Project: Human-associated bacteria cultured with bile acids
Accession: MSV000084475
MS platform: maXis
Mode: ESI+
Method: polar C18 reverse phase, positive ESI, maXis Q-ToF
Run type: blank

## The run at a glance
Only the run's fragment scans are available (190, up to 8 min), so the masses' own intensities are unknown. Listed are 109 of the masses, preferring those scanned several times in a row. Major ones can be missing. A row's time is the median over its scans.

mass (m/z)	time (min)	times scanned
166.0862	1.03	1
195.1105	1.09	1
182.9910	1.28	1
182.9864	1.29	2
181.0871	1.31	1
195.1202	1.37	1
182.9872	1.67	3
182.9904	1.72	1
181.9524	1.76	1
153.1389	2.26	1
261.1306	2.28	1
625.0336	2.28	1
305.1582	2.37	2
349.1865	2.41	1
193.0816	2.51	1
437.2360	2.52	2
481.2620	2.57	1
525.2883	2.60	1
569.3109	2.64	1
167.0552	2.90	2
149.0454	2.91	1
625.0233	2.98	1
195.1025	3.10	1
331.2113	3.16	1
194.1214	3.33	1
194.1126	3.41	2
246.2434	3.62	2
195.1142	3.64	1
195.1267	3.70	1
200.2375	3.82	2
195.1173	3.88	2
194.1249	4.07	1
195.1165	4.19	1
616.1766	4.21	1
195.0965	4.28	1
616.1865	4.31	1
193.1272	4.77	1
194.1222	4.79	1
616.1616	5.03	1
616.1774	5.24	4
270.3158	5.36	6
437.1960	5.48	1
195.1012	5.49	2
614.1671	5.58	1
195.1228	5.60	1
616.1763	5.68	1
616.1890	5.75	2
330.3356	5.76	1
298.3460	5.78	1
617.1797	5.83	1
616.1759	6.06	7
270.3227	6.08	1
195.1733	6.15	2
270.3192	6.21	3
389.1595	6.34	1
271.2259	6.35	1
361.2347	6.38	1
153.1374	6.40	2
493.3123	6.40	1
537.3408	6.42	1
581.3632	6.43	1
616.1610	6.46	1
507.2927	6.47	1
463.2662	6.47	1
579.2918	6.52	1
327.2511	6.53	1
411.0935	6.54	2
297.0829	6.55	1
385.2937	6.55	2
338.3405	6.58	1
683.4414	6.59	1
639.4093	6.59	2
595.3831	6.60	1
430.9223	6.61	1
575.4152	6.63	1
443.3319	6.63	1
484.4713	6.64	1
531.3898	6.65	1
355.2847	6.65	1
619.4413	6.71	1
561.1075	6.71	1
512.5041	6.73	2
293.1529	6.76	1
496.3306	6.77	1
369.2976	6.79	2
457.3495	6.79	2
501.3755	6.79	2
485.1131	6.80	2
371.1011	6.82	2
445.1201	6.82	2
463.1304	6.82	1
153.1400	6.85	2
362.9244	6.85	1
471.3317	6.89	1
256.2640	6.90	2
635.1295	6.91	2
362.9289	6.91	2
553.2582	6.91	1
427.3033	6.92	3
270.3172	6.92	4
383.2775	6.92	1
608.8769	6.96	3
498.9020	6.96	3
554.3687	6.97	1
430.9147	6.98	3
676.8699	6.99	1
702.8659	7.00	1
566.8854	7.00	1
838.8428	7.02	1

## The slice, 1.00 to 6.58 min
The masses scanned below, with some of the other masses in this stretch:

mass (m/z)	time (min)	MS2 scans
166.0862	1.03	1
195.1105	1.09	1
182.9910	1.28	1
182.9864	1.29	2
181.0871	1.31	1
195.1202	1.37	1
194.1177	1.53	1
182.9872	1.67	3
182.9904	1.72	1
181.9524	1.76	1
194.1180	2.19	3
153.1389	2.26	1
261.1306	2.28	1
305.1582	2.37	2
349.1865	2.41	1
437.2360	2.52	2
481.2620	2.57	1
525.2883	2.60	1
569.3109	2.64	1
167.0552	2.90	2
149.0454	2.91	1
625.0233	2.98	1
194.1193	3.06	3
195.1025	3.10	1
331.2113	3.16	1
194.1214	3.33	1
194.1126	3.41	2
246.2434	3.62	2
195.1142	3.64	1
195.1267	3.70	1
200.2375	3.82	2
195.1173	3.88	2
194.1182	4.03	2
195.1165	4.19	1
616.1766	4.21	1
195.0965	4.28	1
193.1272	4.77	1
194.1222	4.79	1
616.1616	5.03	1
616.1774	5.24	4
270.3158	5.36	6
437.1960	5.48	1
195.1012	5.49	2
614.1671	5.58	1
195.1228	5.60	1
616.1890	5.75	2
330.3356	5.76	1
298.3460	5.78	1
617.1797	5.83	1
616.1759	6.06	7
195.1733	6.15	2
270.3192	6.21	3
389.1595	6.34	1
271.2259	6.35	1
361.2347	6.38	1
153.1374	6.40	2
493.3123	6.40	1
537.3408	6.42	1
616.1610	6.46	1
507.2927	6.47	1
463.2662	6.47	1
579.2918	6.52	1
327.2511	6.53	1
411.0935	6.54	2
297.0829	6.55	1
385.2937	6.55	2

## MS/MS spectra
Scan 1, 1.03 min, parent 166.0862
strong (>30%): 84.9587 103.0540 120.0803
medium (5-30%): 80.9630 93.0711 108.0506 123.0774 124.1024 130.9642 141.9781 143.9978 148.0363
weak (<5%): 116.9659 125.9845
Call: Ion formula probably C9H12NO2+. A better scan would help confirm this.
Annotated peaks:
  103.0540: C8H7+ (CH5NO2 lost)
  120.0803: C8H10N+ (CH2O2 lost)

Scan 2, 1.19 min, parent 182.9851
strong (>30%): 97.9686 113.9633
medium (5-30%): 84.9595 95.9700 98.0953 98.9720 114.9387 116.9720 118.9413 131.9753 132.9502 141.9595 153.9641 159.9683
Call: Likely inorganic or metal-containing ion.

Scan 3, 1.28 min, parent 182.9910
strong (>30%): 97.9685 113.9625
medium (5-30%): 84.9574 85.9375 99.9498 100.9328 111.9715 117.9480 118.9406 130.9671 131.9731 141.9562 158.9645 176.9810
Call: Likely inorganic or metal-containing ion.

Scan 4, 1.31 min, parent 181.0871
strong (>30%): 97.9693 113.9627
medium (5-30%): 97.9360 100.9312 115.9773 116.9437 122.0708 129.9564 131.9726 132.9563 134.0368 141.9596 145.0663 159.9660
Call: Ion formula probably C10H13O3+. A better scan would help confirm this. Much of the strong signal is not assigned to this ion.

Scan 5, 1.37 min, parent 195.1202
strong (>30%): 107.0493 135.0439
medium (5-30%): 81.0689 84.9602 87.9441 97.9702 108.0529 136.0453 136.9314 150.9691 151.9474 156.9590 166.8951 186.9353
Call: Ion formula probably C11H16NO2+. What was isolated is the M+1 isotope of that ion.

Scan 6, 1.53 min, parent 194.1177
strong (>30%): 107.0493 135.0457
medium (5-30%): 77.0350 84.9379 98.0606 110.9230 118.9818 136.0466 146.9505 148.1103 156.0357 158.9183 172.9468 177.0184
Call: Composition C11H16NO2+; not identified further. Much of the strong signal is not assigned to this ion.

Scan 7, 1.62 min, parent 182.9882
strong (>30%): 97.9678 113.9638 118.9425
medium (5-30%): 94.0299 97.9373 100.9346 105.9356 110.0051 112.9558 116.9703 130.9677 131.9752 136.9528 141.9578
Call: Likely inorganic or metal-containing ion.

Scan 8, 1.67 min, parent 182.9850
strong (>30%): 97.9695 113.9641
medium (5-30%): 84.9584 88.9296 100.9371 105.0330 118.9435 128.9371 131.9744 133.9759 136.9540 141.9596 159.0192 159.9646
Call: Likely inorganic or metal-containing ion.

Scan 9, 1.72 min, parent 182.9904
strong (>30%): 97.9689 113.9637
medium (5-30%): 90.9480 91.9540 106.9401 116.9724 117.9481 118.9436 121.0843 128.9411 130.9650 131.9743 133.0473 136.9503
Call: Likely inorganic or metal-containing ion.

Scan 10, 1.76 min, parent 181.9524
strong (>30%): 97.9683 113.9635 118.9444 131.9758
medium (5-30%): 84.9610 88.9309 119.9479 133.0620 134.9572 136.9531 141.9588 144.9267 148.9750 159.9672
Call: Likely inorganic or metal-containing ion.

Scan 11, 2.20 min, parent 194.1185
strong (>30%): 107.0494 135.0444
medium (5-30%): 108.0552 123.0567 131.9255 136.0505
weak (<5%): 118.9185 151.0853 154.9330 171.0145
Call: Composition C11H16NO2+; not identified further. A better scan would help confirm this.
Annotated peaks:
  107.0494: C7H7O+ (C4H9NO lost)
  135.0444: C8H7O2+ (C3H9N lost)

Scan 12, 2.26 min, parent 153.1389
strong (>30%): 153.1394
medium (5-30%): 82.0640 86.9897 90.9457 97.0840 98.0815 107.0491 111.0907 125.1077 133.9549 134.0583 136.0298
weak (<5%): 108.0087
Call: Ion formula probably C9H17N2+.

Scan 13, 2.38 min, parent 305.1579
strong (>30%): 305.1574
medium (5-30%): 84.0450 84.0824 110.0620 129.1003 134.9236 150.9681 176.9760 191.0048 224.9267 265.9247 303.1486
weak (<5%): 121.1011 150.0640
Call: Fragments with one fitting formula: 121.1011 C9H13+, 84.0450 C4H6NO+. Formula: undetermined. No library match.

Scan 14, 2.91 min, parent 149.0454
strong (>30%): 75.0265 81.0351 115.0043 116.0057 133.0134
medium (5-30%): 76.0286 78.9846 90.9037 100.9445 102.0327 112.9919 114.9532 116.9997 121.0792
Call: Composition C6H13S2+; not identified further. Much of the strong signal is not assigned to this ion.

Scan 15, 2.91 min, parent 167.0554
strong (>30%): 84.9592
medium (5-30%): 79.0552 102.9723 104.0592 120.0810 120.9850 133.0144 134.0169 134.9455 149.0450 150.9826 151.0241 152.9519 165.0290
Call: Mass differences fit H2O to 149.0450. Formula: undetermined. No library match.

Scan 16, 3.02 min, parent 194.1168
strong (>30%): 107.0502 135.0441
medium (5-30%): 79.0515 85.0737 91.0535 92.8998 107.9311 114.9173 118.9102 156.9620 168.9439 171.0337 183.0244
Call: Composition C11H16NO2+; not identified further. A better scan would help confirm this.
Annotated peaks:
  91.0535: C7H7+ (C4H9NO2 lost)
  135.0441: C8H7O2+ (C3H9N lost)

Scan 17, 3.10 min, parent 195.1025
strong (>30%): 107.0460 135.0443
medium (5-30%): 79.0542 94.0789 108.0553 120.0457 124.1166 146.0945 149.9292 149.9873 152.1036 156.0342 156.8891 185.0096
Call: Ion C11H15O3+, likely [M+H]+ of C11H14O3; structure open. A better scan would help confirm this.
Annotated peaks:
  79.0542: C6H7+ (C5H8O3 lost)
  135.0443: C8H7O2+ (C3H8O lost)

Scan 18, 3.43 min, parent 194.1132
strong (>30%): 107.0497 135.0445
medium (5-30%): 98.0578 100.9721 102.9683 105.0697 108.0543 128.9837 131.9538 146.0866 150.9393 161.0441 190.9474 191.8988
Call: Formula: undetermined. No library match.

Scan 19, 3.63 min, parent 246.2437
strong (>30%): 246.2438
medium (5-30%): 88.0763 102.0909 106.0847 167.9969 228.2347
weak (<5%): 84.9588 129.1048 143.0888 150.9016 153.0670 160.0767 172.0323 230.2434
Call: Composition C14H32NO2+; not identified further.

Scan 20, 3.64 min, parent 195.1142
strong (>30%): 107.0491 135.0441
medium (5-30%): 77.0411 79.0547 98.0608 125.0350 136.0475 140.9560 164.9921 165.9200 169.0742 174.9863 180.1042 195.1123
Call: Ion formula probably C10H15N2O2+. A better scan would help confirm this.
Annotated peaks:
  79.0547: C6H7+ (C4H8N2O2 lost)
  98.0608: C5H8NO+ (C5H7NO lost)
  107.0491: C7H7O+ (C3H8N2O lost)
  125.0350: C5H5N2O2+ (C5H10 lost)
  135.0441: C8H7O2+ (C2H8N2 lost)
  195.1123: C10H15N2O2+ precursor

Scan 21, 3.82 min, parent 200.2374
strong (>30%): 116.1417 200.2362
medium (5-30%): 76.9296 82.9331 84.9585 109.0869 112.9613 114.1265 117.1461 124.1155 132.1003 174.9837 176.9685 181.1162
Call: Ion formula probably C13H30N+.

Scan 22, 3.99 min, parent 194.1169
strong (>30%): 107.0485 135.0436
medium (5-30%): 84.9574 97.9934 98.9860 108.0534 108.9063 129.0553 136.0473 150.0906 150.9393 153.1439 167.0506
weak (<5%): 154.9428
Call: Composition C11H16NO2+; not identified further. A better scan would help confirm this.
Annotated peaks:
  107.0485: C7H7O+ (C4H9NO lost)
  135.0436: C8H7O2+ (C3H9N lost)
  150.0906: C9H12NO+ (C2H4O lost)

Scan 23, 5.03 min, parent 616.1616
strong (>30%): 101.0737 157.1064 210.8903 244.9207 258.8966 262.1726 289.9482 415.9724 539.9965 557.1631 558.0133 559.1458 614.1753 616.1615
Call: Formula: undetermined. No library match.

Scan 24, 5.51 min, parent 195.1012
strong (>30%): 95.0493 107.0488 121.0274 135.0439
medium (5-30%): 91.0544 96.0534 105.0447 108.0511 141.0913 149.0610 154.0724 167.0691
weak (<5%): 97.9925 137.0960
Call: Ion C11H15O3+, likely [M+H]+ of C11H14O3; structure open. A better scan would help confirm this.
Annotated peaks:
  91.0544: C7H7+ (C4H8O3 lost)
  95.0493: C6H7O+ (C5H8O2 lost)
  107.0488: C7H7O+ (C4H8O2 lost)
  135.0439: C8H7O2+ (C3H8O lost)
  137.0960: C9H13O+ (C2H2O2 lost)
  141.0913: C8H13O2+ (C3H2O lost)
Structure candidates for C11H14O3 [M+H]+, most likely first:
  0.15 Butyl paraben, CCCCOC(=O)c1ccc(O)cc1
  0.05 Isobutyl 4-hydroxybenzoate, CC(C)COC(=O)c1ccc(O)cc1
  0.80 none of these

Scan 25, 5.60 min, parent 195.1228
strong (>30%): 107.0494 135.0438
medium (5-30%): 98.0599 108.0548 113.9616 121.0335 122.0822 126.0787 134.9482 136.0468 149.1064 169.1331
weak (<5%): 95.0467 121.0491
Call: Fragments with one fitting formula: 149.1064 C9H13N2+. Formula: undetermined. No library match.

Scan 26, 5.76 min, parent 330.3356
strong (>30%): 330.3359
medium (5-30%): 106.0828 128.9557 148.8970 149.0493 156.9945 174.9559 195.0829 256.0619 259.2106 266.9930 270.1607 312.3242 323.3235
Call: Composition C20H44NO2+; not identified further. A better scan would help confirm this.

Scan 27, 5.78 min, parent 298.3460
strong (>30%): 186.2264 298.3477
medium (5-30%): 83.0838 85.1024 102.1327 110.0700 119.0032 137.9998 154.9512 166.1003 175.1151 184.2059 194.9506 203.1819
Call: Composition C20H44N+; not identified further. A better scan would help confirm this.

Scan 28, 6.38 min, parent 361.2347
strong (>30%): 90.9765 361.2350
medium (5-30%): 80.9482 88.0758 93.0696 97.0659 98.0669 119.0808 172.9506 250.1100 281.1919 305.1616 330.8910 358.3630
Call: Ion formula probably C20H34NaO4+. A better scan would help confirm this.

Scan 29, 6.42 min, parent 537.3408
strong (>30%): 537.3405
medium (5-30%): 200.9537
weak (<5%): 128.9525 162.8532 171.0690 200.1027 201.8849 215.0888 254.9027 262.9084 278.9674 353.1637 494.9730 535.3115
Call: Ion formula probably C28H50NaO8+. A better scan would help confirm this.

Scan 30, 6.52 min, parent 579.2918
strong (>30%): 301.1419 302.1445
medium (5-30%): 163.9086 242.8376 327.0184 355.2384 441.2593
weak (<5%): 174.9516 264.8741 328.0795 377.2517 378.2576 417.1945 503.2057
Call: Ion formula probably C32H44NaO8+. A better scan would help confirm this.
Annotated peaks:
  377.2517: C19H37O7+
  441.2593: C25H38NaO5+ (C7H6O3 lost)

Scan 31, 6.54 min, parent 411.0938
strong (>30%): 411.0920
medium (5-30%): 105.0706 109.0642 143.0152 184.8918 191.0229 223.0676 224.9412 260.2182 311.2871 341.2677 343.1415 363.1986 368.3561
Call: Ion formula probably C20H15F3N2NaO3+. This ion alone may not settle the call.

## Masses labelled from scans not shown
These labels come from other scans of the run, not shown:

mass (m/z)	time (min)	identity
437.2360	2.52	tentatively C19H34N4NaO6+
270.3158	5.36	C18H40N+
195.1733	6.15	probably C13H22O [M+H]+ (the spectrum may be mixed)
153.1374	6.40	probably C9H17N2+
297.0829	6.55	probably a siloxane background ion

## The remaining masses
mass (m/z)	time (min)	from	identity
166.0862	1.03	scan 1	tentatively C9H12NO2+
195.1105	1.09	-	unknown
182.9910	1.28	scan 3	probably an inorganic or metal-containing ion
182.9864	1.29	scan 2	probably an inorganic or metal-containing ion
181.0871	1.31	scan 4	tentatively C10H13O3+ (the spectrum may be mixed)
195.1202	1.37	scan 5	perhaps an isotope peak of C11H16NO2+
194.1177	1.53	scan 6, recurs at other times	probably C11H16NO2+ (the spectrum may be mixed) (perhaps background, or a peak's tail)
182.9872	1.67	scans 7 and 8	probably an inorganic or metal-containing ion
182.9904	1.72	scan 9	probably an inorganic or metal-containing ion
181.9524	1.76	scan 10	probably an inorganic or metal-containing ion
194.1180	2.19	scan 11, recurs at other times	probably C11H16NO2+ (perhaps background, or a peak's tail)
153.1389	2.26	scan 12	tentatively C9H17N2+
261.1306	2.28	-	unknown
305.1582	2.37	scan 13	unknown
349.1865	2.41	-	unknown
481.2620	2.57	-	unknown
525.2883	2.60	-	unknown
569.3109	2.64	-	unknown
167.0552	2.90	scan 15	unknown
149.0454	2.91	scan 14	probably C6H13S2+ (the spectrum may be mixed)
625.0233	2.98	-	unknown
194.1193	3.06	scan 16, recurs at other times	probably C11H16NO2+ (perhaps background, or a peak's tail)
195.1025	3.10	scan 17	probably C11H14O3 [M+H]+
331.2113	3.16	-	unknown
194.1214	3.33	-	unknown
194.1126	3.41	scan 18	unknown
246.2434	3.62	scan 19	probably C14H32NO2+
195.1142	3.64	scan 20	tentatively C10H15N2O2+
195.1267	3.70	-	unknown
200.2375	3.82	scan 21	tentatively C13H30N+
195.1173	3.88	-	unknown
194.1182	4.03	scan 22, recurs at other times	probably C11H16NO2+ (perhaps background, or a peak's tail)
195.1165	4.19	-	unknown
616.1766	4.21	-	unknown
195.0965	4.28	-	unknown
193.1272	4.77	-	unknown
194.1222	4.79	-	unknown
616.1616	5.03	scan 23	unknown
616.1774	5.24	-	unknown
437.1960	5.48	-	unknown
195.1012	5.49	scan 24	probably C11H14O3 [M+H]+
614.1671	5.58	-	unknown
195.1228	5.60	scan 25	unknown
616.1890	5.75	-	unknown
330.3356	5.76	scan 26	probably C20H44NO2+
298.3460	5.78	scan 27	probably C20H44N+
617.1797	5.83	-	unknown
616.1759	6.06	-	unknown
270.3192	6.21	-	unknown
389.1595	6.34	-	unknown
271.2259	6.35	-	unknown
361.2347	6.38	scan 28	tentatively C20H34NaO4+
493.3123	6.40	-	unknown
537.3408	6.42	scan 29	tentatively C28H50NaO8+
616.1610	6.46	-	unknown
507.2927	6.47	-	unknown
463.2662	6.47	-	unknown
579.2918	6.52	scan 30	tentatively C32H44NaO8+
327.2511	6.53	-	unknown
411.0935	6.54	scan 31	tentatively C20H15F3N2NaO3+
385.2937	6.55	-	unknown